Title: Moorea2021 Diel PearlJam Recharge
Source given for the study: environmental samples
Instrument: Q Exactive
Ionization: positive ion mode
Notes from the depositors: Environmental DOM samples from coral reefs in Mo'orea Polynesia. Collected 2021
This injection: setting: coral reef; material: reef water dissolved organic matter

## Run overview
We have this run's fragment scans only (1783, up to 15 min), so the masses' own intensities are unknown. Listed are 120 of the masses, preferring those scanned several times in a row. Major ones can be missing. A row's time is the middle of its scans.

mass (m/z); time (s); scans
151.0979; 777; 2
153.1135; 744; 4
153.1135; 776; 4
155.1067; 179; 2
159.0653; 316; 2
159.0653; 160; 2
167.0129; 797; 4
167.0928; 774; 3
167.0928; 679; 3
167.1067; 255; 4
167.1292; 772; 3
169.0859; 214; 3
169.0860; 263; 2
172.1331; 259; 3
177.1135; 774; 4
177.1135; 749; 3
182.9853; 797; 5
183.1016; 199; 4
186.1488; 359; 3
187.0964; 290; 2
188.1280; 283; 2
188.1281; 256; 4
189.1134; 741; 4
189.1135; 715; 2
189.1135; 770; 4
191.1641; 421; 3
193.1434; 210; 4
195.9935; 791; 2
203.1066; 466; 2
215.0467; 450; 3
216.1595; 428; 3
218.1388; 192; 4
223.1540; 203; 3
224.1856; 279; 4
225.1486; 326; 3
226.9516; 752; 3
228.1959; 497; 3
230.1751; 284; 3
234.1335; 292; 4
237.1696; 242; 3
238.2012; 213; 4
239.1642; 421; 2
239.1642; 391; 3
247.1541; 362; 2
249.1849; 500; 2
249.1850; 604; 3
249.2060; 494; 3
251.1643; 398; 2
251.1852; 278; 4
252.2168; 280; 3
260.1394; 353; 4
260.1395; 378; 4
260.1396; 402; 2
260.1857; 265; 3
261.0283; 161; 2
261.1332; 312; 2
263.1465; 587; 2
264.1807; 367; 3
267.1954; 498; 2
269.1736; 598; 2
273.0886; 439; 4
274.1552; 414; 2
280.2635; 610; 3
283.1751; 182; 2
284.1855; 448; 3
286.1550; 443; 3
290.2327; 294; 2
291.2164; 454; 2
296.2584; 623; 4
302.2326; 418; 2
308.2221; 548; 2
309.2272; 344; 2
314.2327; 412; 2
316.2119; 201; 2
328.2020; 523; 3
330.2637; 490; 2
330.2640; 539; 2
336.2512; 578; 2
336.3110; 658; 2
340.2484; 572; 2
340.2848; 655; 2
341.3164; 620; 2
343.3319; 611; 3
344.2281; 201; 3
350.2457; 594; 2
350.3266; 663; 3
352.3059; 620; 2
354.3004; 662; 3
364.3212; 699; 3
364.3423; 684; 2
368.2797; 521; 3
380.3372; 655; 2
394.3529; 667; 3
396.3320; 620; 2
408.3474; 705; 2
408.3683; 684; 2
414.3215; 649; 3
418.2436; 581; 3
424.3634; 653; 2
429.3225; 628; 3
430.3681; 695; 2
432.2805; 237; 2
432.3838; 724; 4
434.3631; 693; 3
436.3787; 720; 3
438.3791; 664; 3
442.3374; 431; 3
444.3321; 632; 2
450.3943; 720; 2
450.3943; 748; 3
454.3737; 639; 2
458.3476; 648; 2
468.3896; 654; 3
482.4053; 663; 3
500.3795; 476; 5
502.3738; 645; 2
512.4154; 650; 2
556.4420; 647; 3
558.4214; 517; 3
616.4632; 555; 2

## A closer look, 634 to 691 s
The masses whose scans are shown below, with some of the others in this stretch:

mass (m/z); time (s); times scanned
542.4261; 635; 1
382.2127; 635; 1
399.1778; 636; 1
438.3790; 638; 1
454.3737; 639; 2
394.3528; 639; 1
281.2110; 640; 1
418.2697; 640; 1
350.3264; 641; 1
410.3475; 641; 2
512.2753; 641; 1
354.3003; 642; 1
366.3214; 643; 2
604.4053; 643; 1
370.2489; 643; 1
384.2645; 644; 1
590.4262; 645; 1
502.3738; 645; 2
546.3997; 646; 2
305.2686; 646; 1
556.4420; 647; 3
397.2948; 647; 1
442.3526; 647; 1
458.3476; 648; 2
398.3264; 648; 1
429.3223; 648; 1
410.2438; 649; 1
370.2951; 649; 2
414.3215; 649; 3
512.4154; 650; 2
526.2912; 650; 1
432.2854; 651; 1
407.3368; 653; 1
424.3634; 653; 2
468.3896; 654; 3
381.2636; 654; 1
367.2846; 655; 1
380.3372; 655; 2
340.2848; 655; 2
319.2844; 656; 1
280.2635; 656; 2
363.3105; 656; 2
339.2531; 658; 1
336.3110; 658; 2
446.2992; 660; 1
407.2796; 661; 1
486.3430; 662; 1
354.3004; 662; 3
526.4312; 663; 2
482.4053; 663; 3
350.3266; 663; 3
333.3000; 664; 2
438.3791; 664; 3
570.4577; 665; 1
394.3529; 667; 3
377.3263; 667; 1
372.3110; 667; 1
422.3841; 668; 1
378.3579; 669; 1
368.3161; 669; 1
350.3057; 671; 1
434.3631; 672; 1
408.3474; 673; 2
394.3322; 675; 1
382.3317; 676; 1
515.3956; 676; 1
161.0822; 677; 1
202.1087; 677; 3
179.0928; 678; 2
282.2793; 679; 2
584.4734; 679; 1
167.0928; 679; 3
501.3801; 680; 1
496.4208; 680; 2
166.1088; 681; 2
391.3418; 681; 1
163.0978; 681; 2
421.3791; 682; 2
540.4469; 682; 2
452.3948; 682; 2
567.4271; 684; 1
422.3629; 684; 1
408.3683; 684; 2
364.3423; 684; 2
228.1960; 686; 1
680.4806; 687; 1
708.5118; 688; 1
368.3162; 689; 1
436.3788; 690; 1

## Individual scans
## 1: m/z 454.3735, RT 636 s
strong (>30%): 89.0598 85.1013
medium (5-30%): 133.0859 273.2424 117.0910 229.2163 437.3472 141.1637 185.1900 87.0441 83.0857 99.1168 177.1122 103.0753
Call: [M+NH4]+ of C23H48O7; a weak lead is CCCCCCCCCCCOCCOCCOCCOCCOCCOCCO or something close to it. Likely class: Organooxygen compounds.
Peak assignments:
83.0857 C6H11+
85.1013 C6H13+
87.0441 C4H7O2+
89.0598 C4H9O2+
99.1168 C7H15+
103.0753 C5H11O2+
117.0910 C6H13O2+
133.0859 C6H13O3+
141.1637 C10H21+
177.1122 C8H17O4+
185.1900 C12H25O+
229.2163 C14H29O2+
437.3472 C23H49O7+

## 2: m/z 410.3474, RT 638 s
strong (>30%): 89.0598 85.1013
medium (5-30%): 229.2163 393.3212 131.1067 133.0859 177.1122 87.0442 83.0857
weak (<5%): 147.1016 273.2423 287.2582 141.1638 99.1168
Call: [M+NH4]+ of C21H44O6; a weak lead is 2-[2-[2-[2-(2-undecoxyethoxy)ethoxy]ethoxy]ethoxy]ethanol, CCCCCCCCCCCOCCOCCOCCOCCOCCO or something close to it. Likely class: Organooxygen compounds.
Peak assignments:
83.0857 C6H11+
85.1013 C6H13+
87.0442 C4H7O2+
131.1067 C7H15O2+
393.3212 C21H45O6+

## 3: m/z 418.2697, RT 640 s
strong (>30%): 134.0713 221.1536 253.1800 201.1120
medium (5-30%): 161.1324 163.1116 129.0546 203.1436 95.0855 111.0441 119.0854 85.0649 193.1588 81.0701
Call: Tentative formulas, best first: C23H36N3O4+, score 0.57. If right, neutral C23H35N3O4, [M+H]+. If C23H36N3O4+: assigned ions: 253.1800 C15H25O3+, 221.1536 C14H21O2+, 203.1436 C14H19O+, 201.1120 C10H17O4+, 193.1588 C13H21O+, 163.1116 C11H15O+, 161.1324 C12H17+, 134.0713 C7H8N3+, 129.0546 C6H9O3+, 119.0854 C9H11+, 111.0441 C6H7O2+, 95.0855 C7H11+, 85.0649 C5H9O+, 81.0701 C6H9+.

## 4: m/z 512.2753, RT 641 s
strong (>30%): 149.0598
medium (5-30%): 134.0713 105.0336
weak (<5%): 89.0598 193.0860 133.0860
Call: Tentative formulas, best first: C28H38N3O6+, score 0.61. If right, neutral C28H37N3O6, [M+H]+. If C28H38N3O6+: assigned ions: 149.0598 C9H9O2+, 134.0713 C7H8N3+, 105.0336 C7H5O+.

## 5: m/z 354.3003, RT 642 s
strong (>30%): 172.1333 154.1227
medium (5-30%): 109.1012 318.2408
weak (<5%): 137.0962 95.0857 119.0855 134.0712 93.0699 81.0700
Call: Level 3: related to the [M+H]+ ion of GABA-C12:0, CCCCCCCCCCCC(=O)NCCCC(=O)O, with +C5H8 (+68.0626 Da). 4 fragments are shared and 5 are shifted. That gives C21H39NO3 ([M+H]+). The formula is firmer than the structure.
Peak assignments:
81.0700 C6H9+
95.0857 C7H11+
109.1012 C8H13+
137.0962 C9H13O+
154.1227 C9H16NO+
172.1333 C9H18NO2+

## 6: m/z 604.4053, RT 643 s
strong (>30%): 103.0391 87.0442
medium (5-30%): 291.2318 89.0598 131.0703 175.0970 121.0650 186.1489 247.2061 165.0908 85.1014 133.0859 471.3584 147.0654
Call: Ion formula C31H58NO10+; adduct and structure open. Likely class: Phenol ethers.
Peak assignments:
85.1014 C6H13+
87.0442 C4H7O2+
89.0598 C4H9O2+
103.0391 C4H7O3+
121.0650 C8H9O+
131.0703 C6H11O3+
133.0859 C6H13O3+
147.0654 C6H11O4+
165.0908 C10H13O2+
175.0970 C8H15O4+
186.1489 C10H20NO2+
247.2061 C17H27O+
291.2318 C19H31O2+

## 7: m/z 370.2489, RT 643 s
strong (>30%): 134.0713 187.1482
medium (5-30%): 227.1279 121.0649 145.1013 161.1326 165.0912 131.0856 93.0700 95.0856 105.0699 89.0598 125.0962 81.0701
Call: Tentative formulas, best first: C22H32N3O2+, score 0.52. If right, neutral C22H31N3O2, [M+H]+. If C22H32N3O2+: fragment formulas: 187.1482 C14H19+, 165.0912 C10H13O2+, 161.1326 C12H17+, 145.1013 C11H13+, 134.0713 C7H8N3+, 131.0856 C10H11+, 125.0962 C8H13O+, 121.0649 C8H9O+, 105.0699 C8H9+, 95.0856 C7H11+, 93.0700 C7H9+, 81.0701 C6H9+.

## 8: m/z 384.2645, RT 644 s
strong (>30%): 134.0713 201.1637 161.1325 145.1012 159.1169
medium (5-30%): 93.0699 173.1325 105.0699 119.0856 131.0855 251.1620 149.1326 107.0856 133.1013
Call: Tentative composition C23H34N3O2+.
Peak assignments:
93.0699 C7H9+
105.0699 C8H9+
107.0856 C8H11+
119.0856 C9H11+
131.0855 C10H11+
133.1013 C10H13+
134.0713 C7H8N3+
145.1012 C11H13+
149.1326 C11H17+
159.1169 C12H15+
161.1325 C12H17+
173.1325 C13H17+
201.1637 C15H21+

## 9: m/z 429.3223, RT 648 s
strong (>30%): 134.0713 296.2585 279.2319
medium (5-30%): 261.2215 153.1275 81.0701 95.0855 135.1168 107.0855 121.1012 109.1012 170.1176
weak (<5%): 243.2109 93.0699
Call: Tentative composition C25H41N4O2+.
Peak assignments:
81.0701 C6H9+
93.0699 C7H9+
95.0855 C7H11+
107.0855 C8H11+
109.1012 C8H13+
121.1012 C9H13+
134.0713 C7H8N3+
135.1168 C10H15+
153.1275 C10H17O+
170.1176 C9H16NO2+
243.2109 C18H27+
261.2215 C18H29O+
279.2319 C18H31O2+
296.2585 C18H34NO2+

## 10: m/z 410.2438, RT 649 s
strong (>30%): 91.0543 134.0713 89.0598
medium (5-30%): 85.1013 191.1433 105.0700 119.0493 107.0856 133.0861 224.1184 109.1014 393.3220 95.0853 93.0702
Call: By mass alone: 134.0713 C7H8N3+, 133.0861 C6H13O3+, 109.1014 C8H13+, 107.0856 C8H11+, 105.0700 C8H9+, 95.0853 C7H11+, 93.0702 C7H9+, 91.0543 C7H7+, 89.0598 C4H9O2+, 85.1013 C6H13+. Commonly read as 133.0861 (polyethylene glycol unit), 91.0543 (benzyl or tropylium), 89.0598 (polyethylene glycol unit), though other structures fit.

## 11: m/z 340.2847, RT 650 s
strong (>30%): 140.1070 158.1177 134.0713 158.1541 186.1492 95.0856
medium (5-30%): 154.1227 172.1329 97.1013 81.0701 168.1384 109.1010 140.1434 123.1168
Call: C20H38NO3+; most likely C20H37NO3 as [M+H]+. No structure assigned.
Peak assignments:
81.0701 C6H9+
95.0856 C7H11+
97.1013 C7H13+
109.1010 C8H13+
123.1168 C9H15+
140.1070 C8H14NO+
140.1434 C9H18N+
154.1227 C9H16NO+
158.1177 C8H16NO2+
158.1541 C9H20NO+
168.1384 C10H18NO+
172.1329 C9H18NO2+
186.1492 C10H20NO2+

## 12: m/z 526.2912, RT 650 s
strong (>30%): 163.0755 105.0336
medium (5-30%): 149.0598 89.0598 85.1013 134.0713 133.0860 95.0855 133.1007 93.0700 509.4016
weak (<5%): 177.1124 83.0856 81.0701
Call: Tentative formulas, best first: C29H40N3O6+, score 0.55. If right, neutral C29H39N3O6, [M+H]+. If C29H40N3O6+: peaks explained: 163.0755 C10H11O2+, 149.0598 C9H9O2+, 134.0713 C7H8N3+, 133.1007 C10H13+, 105.0336 C7H5O+, 95.0855 C7H11+, 93.0700 C7H9+, 85.1013 C6H13+, 83.0856 C6H11+.

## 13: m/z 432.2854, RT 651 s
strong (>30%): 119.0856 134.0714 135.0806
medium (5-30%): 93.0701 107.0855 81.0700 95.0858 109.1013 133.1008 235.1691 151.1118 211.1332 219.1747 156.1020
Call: Tentative formulas, best first: C24H38N3O4+, score 0.64. If right, neutral C24H37N3O4, [M+H]+. If C24H38N3O4+: assigned ions: 235.1691 C15H23O2+, 219.1747 C15H23O+, 211.1332 C12H19O3+, 156.1020 C8H14NO2+, 151.1118 C10H15O+, 135.0806 C9H11O+, 134.0714 C7H8N3+, 133.1008 C10H13+, 119.0856 C9H11+, 109.1013 C8H13+, 107.0855 C8H11+, 95.0858 C7H11+, 93.0701 C7H9+, 81.0700 C6H9+.

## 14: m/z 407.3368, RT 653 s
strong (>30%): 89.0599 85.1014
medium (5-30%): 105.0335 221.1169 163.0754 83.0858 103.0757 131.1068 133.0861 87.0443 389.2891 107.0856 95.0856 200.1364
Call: C22H47O6+; most likely C22H46O6 as [M+H]+. No structure assigned. Likely class: Organooxygen compounds.
Peak assignments:
83.0858 C6H11+
85.1014 C6H13+
87.0443 C4H7O2+
95.0856 C7H11+
103.0757 C5H11O2+
105.0335 C7H5O+
107.0856 C8H11+
131.1068 C7H15O2+

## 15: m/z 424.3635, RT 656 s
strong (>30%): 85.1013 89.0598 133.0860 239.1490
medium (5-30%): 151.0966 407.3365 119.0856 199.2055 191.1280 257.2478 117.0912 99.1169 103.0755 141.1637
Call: Elutes with scan 14, and the two masses fit one molecule, C22H46O6, as [M+H]+ there and [M+NH4]+ here. Likely Laureth-5, CCCCCCCCCCCCOCCOCCOCCOCCOCCO or a close isomer (C22H46O6, [M+NH4]+). Likely class: Organooxygen compounds.
Peak assignments:
85.1013 C6H13+
99.1169 C7H15+
103.0755 C5H11O2+
117.0912 C6H13O2+
119.0856 C9H11+
141.1637 C10H21+
151.0966 C6H15O4+
191.1280 C9H19O4+
199.2055 C13H27O+
239.1490 C10H23O6+
407.3365 C22H47O6+

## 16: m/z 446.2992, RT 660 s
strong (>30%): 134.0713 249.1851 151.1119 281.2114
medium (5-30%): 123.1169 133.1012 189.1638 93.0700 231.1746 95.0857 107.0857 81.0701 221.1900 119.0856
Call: By mass alone: 151.1119 C10H15O+, 134.0713 C7H8N3+, 133.1012 C10H13+, 123.1169 C9H15+, 119.0856 C9H11+, 107.0857 C8H11+, 95.0857 C7H11+, 93.0700 C7H9+, 81.0701 C6H9+.

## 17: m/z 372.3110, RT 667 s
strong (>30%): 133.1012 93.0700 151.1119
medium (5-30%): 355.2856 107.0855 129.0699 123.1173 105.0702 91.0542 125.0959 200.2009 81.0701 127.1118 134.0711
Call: C21H42NO4+; most likely C21H38O4 as [M+NH4]+. No structure assigned.
Peak assignments:
81.0701 C6H9+
91.0542 C7H7+
93.0700 C7H9+
105.0702 C8H9+
107.0855 C8H11+
123.1173 C9H15+
125.0959 C8H13O+
127.1118 C8H15O+
129.0699 C10H9+
133.1012 C10H13+
151.1119 C10H15O+
200.2009 C12H26NO+
355.2856 C21H39O4+

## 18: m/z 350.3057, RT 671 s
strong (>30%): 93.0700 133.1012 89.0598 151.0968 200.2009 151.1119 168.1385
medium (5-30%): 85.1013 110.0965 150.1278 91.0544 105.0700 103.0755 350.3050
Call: Ion formula C22H40NO2+; adduct and structure open.
Peak assignments:
85.1013 C6H13+
91.0544 C7H7+
93.0700 C7H9+
103.0755 C5H11O2+
105.0700 C8H9+
110.0965 C7H12N+
133.1012 C10H13+
150.1278 C10H16N+
151.1119 C10H15O+
168.1385 C10H18NO+
200.2009 C12H26NO+
350.3050 precursor

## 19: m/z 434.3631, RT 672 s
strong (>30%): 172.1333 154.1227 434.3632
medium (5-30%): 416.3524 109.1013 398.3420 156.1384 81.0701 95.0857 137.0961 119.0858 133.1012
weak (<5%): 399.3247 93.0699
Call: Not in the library, but it fragments like FA 18:2 amide of gamma-aminobutyric acid offset by +68.0626 = +C5H8. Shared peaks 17, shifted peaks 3. So [M+H]+ of C27H47NO3. The link is tentative.
Peak assignments:
81.0701 C6H9+
93.0699 C7H9+
95.0857 C7H11+
109.1013 C8H13+
119.0858 C9H11+
133.1012 C10H13+
154.1227 C9H16NO+
172.1333 C9H18NO2+
434.3632 precursor

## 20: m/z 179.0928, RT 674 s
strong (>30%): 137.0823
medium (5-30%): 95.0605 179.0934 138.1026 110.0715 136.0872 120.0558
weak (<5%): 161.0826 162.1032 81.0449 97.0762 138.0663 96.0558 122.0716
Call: Ion formula C8H11N4O+; adduct and structure open.
Peak assignments:
81.0449 C4H5N2+
95.0605 C5H7N2+
97.0762 C5H9N2+
110.0715 C5H8N3+
120.0558 C6H6N3+
136.0872 C7H10N3+
137.0823 C6H9N4+
161.0826 C8H9N4+
179.0934 precursor

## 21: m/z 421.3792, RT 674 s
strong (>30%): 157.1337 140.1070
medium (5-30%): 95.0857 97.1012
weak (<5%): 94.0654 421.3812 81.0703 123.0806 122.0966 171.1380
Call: Tentative composition C26H49N2O2+.
Peak assignments:
94.0654 C6H8N+
95.0857 C7H11+
97.1012 C7H13+
140.1070 C8H14NO+
157.1337 C8H17N2O+
421.3812 precursor

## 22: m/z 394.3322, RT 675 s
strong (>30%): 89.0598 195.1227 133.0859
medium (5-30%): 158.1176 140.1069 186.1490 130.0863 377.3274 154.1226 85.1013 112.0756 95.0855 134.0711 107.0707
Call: By mass alone: 158.1176 C8H16NO2+, 154.1226 C9H16NO+, 140.1069 C8H14NO+, 134.0711 C7H8N3+, 133.0859 C6H13O3+, 130.0863 C6H12NO2+, 112.0756 C6H10NO+, 107.0707 C4H11O3+, 95.0855 C7H11+, 89.0598 C4H9O2+, 85.1013 C6H13+. Commonly read as 133.0859 (polyethylene glycol unit), 89.0598 (polyethylene glycol unit), though other structures fit.

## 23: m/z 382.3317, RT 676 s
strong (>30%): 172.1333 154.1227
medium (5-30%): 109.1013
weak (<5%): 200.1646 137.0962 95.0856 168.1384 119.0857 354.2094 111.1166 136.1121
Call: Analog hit: GABA-C14:0 | CCCCCCCCCCCCCC(=O)NCCCC(=O)O | [M+H]+ | delta +68.0626 | +C5H8. 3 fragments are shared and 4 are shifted. Ion C23H44NO3+, neutral C23H43NO3. The scaffold is a hypothesis.
Peak assignments:
95.0856 C7H11+
109.1013 C8H13+
137.0962 C9H13O+
154.1227 C9H16NO+
172.1333 C9H18NO2+

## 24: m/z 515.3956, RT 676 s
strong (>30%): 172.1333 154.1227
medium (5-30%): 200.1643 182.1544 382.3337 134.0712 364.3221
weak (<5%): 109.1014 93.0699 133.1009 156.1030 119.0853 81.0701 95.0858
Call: By mass alone: 172.1333 C9H18NO2+, 154.1227 C9H16NO+, 134.0712 C7H8N3+. Tentative formulas, best first: C30H51N4O3+, score 0.31.

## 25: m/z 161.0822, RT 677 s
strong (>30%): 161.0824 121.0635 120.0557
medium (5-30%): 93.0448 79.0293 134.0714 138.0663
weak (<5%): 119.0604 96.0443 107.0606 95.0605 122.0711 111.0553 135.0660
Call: Ion formula C8H9N4+; adduct and structure open.
Peak assignments:
79.0293 C4H3N2+
93.0448 C5H5N2+
107.0606 C6H7N2+
119.0604 C7H7N2+
120.0557 C6H6N3+
121.0635 C6H7N3+•
134.0714 C7H8N3+
161.0824 precursor

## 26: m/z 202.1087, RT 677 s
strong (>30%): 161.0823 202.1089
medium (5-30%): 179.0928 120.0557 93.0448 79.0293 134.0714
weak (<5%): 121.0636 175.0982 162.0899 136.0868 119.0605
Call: Ion formula C10H12N5+; adduct and structure open.
Peak assignments:
79.0293 C4H3N2+
93.0448 C5H5N2+
120.0557 C6H6N3+
134.0714 C7H8N3+
161.0823 C8H9N4+
175.0982 C9H11N4+
202.1089 precursor

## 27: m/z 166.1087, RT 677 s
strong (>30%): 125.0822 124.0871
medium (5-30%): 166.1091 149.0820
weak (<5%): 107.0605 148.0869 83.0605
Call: Ion formula C7H12N5+; adduct and structure open.
Peak assignments:
124.0871 C6H10N3+
125.0822 C5H9N4+
149.0820 C7H9N4+
166.1091 precursor

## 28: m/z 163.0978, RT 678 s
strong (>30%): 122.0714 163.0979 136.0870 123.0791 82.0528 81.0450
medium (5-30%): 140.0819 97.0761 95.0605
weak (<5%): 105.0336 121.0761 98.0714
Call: Ion formula C8H11N4+; adduct and structure open.
Peak assignments:
81.0450 C4H5N2+
95.0605 C5H7N2+
97.0761 C5H9N2+
122.0714 C6H8N3+
123.0791 C6H9N3+•
136.0870 C7H10N3+
163.0979 precursor

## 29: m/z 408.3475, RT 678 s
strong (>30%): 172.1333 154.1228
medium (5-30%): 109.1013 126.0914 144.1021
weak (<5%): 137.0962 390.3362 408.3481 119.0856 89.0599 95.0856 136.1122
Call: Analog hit: 3-hydroxyhexadecanoyl GABA | CCCCCCCCCCCCCC(O)CC(=O)NCCCC(=O)O | [M+H-H2O]+ | delta +68.0626 | +C5H8. 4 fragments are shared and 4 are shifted. Ion formula C25H46NO3+. Treat the relationship as a lead only.
Peak assignments:
95.0856 C7H11+
109.1013 C8H13+
137.0962 C9H13O+
154.1228 C9H16NO+
172.1333 C9H18NO2+
408.3481 precursor

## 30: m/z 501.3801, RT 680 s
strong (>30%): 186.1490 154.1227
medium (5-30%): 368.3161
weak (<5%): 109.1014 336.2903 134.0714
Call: Tentative formulas, best first: C29H49N4O3+, score 0.78. If right, neutral C29H48N4O3, [M+H]+. If C29H49N4O3+: fragments: 368.3161 C22H42NO3+, 186.1490 C10H20NO2+, 154.1227 C9H16NO+, 109.1014 C8H13+.

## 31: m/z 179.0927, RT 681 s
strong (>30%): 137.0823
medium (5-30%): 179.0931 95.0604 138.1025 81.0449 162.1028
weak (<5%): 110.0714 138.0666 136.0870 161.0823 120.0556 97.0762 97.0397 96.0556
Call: Ion formula C8H11N4O+; adduct and structure open.
Peak assignments:
81.0449 C4H5N2+
95.0604 C5H7N2+
110.0714 C5H8N3+
120.0556 C6H6N3+
136.0870 C7H10N3+
137.0823 C6H9N4+
138.0666 C6H8N3O+
161.0823 C8H9N4+
179.0931 precursor

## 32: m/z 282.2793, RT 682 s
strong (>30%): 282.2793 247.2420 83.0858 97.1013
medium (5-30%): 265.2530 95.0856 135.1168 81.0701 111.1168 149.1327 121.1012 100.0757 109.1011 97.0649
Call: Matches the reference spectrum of FA 18:1 amide: C18H35NO, ion [M+H]+. Double-bond position and branching are not determined.
Peak assignments:
81.0701 C6H9+
83.0858 C6H11+
95.0856 C7H11+
97.0649 C6H9O+
97.1013 C7H13+
100.0757 C5H10NO+
109.1011 C8H13+
111.1168 C8H15+
121.1012 C9H13+
135.1168 C10H15+
149.1327 C11H17+
247.2420 C18H31+
265.2530 C18H33O+
282.2793 precursor

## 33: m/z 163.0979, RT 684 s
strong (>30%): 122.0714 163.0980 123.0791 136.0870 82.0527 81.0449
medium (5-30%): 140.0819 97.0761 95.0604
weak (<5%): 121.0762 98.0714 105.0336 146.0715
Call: Ion formula C8H11N4+; adduct and structure open.
Peak assignments:
81.0449 C4H5N2+
95.0604 C5H7N2+
97.0761 C5H9N2+
121.0762 C7H9N2+
122.0714 C6H8N3+
123.0791 C6H9N3+•
136.0870 C7H10N3+
163.0980 precursor

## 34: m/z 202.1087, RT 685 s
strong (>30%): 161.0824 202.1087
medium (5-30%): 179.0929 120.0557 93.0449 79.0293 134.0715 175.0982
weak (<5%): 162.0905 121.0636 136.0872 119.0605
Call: Ion formula C10H12N5+; adduct and structure open.
Peak assignments:
79.0293 C4H3N2+
93.0449 C5H5N2+
120.0557 C6H6N3+
134.0715 C7H8N3+
161.0824 C8H9N4+
175.0982 C9H11N4+
202.1087 precursor

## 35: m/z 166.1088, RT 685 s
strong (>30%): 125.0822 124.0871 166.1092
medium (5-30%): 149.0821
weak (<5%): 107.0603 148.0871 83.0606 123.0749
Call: Ion formula C7H12N5+; adduct and structure open.
Peak assignments:
124.0871 C6H10N3+
125.0822 C5H9N4+
149.0821 C7H9N4+
166.1092 precursor

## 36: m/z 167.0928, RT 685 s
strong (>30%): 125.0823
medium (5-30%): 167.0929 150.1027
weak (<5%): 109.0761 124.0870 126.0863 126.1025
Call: C7H11N4O+; most likely C7H10N4O as [M+H]+. No structure assigned. Likely class: Organonitrogen compounds.
Peak assignments:
109.0761 C6H9N2+
125.0823 C5H9N4+
167.0929 precursor
Chance of each structure for C7H10N4O [M+H]+:
CC(=O)Nc1nc(C)nc(C)n1 (in silico): 0.06
CC(=O)Nc1nnc(C)c(C)n1 (in silico): 0.05
N-[6-(methylamino)pyrimidin-4-yl]acetamide, CNc1cc(NC(C)=O)ncn1: 0.04
something else: 0.85

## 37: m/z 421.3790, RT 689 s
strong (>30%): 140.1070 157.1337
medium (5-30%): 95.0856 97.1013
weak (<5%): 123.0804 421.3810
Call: Tentative composition C26H49N2O2+.
Peak assignments:
95.0856 C7H11+
97.1013 C7H13+
123.0804 C8H11O+
140.1070 C8H14NO+
157.1337 C8H17N2O+
421.3810 precursor

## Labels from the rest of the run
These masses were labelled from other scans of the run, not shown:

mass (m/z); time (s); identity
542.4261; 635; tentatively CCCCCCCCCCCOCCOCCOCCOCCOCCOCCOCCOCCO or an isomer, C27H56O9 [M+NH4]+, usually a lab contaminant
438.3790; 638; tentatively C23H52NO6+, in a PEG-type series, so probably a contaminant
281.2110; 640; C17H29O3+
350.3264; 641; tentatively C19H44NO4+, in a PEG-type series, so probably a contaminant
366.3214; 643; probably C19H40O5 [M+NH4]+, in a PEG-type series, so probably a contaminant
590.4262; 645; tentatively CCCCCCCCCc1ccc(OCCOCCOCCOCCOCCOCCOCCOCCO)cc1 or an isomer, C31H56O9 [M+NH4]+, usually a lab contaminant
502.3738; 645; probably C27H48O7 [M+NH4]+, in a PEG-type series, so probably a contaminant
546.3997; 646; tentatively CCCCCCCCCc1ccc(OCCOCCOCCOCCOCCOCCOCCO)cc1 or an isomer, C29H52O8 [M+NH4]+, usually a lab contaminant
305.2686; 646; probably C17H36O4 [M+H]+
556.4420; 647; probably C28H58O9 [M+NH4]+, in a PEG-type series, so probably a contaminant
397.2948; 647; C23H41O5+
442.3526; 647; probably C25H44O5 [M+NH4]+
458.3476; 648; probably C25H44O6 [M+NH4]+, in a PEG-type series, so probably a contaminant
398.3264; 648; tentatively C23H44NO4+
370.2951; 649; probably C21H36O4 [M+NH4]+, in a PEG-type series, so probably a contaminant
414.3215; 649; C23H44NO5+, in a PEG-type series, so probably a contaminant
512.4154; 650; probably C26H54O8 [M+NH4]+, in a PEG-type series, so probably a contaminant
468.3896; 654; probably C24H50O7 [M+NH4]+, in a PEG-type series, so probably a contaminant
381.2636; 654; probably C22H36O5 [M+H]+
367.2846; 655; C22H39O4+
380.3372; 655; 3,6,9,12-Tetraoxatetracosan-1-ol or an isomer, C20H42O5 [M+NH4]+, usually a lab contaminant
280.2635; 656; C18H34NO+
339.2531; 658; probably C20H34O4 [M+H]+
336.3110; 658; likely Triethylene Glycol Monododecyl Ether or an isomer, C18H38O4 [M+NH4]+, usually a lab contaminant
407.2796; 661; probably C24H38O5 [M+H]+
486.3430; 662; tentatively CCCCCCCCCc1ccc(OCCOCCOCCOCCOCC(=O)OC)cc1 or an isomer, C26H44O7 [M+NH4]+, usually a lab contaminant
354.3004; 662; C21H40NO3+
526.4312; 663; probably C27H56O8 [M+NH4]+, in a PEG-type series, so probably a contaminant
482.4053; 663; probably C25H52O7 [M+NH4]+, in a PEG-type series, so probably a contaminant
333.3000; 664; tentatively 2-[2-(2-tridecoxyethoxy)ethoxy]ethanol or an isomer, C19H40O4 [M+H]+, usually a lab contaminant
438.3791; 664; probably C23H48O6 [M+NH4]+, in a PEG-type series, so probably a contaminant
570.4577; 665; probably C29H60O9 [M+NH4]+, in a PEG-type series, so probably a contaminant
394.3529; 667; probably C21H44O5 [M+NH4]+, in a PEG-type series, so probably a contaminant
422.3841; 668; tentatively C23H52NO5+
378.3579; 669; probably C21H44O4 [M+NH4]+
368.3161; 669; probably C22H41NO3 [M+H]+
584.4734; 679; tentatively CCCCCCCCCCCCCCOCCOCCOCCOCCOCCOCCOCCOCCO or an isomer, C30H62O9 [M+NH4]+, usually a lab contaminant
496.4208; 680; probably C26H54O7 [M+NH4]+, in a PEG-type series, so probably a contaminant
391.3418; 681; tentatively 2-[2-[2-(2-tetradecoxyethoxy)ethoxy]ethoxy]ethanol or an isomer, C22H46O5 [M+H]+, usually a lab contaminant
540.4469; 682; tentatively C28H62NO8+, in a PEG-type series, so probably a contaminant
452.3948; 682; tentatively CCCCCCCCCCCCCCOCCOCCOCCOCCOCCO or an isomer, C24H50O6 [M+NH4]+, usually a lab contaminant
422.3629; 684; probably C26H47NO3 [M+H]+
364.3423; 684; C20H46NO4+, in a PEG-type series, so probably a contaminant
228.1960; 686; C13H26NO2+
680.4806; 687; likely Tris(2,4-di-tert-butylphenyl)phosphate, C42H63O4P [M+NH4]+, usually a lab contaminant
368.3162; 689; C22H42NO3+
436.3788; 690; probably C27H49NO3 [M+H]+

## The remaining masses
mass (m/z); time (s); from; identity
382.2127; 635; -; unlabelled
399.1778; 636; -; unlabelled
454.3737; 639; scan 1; tentatively CCCCCCCCCCCOCCOCCOCCOCCOCCOCCO or an isomer, C23H48O7 [M+NH4]+, usually a lab contaminant
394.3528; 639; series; probably a PEG-type polymer or detergent, in a series 44.026 Da apart in neutral mass
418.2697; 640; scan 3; unlabelled
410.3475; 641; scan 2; tentatively 2-[2-[2-[2-(2-undecoxyethoxy)ethoxy]ethoxy]ethoxy]ethanol or an isomer, C21H44O6 [M+NH4]+, usually a lab contaminant
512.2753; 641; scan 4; unlabelled
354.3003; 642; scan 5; probably C21H39NO3 [M+H]+
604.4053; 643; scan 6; C31H58NO10+
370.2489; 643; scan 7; unlabelled
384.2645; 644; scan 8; tentatively C23H34N3O2+
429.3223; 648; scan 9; tentatively C25H41N4O2+
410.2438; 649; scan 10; unlabelled
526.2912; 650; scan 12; unlabelled
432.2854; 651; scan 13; unlabelled
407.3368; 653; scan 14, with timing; probably [M+H]+ of the molecule that gives 424.3634 (likely Laureth-5 or an isomer), usually a lab contaminant
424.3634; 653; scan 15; likely Laureth-5 or an isomer, C22H46O6 [M+NH4]+, usually a lab contaminant
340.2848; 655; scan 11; probably C20H37NO3 [M+H]+
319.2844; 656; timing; probably [M+H]+ of the molecule that gives 336.3110 (likely Triethylene Glycol Monododecyl Ether or an isomer), usually a lab contaminant
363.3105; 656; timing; probably [M+H]+ of the molecule that gives 380.3372 (3,6,9,12-Tetraoxatetracosan-1-ol or an isomer), usually a lab contaminant
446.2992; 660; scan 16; unlabelled
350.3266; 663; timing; probably [M+NH4]+ of the molecule that gives 333.3000 (tentatively 2-[2-(2-tridecoxyethoxy)ethoxy]ethanol or an isomer), usually a lab contaminant
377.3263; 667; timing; probably [M+H]+ of the molecule that gives 394.3529 (C21H44O5), in a PEG-type series, so probably a contaminant
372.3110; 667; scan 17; probably C21H38O4 [M+NH4]+
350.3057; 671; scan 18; C22H40NO2+
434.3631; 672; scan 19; probably C27H47NO3 [M+H]+
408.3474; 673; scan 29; C25H46NO3+
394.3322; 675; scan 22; unlabelled
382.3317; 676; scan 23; probably C23H43NO3 [M+H]+
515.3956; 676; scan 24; unlabelled
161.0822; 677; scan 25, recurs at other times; C8H9N4+ (perhaps background, or a peak's tail)
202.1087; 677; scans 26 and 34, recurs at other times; C10H12N5+ (perhaps background, or a peak's tail)
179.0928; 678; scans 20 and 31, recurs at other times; C8H11N4O+ (perhaps background, or a peak's tail)
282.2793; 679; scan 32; putatively FA 18:1 amide, C18H35NO [M+H]+, usually a lab contaminant
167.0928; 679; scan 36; probably C7H10N4O [M+H]+
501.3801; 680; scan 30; unlabelled
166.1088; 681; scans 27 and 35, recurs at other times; C7H12N5+ (perhaps background, or a peak's tail)
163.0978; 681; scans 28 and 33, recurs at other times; C8H11N4+ (perhaps background, or a peak's tail)
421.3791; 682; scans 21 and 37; tentatively C26H49N2O2+
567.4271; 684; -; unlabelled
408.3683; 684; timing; probably [M+NH4]+ of the molecule that gives 391.3418 (C22H46O5), usually a lab contaminant
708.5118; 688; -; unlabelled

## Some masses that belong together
- At 653 s, 2 masses probably come from one molecule, likely Laureth-5 or an isomer (C22H46O6), usually a lab contaminant: 424.3634 [M+NH4]+ and 407.3368 [M+H]+.
- At 655 s, 2 masses probably come from one molecule, 3,6,9,12-Tetraoxatetracosan-1-ol or an isomer (C20H42O5), usually a lab contaminant: 380.3372 [M+NH4]+ and 363.3105 [M+H]+.
- At 658 s, 2 masses probably come from one molecule, likely Triethylene Glycol Monododecyl Ether or an isomer (C18H38O4), usually a lab contaminant: 336.3110 [M+NH4]+ and 319.2844 [M+H]+.
- At 664 s, 2 masses probably come from one molecule, tentatively 2-[2-(2-tridecoxyethoxy)ethoxy]ethanol or an isomer (C19H40O4), usually a lab contaminant: 333.3000 [M+H]+ and 350.3266 [M+NH4]+.
- At 667 s, 2 masses probably come from one molecule, C21H44O5, in a PEG-type series, so probably a contaminant: 394.3529 [M+NH4]+ and 377.3263 [M+H]+.
- At 681 s, 2 masses probably come from one molecule, tentatively 2-[2-[2-(2-tetradecoxyethoxy)ethoxy]ethoxy]ethanol or an isomer (C22H46O5), usually a lab contaminant: 391.3418 [M+H]+ and 408.3683 [M+NH4]+.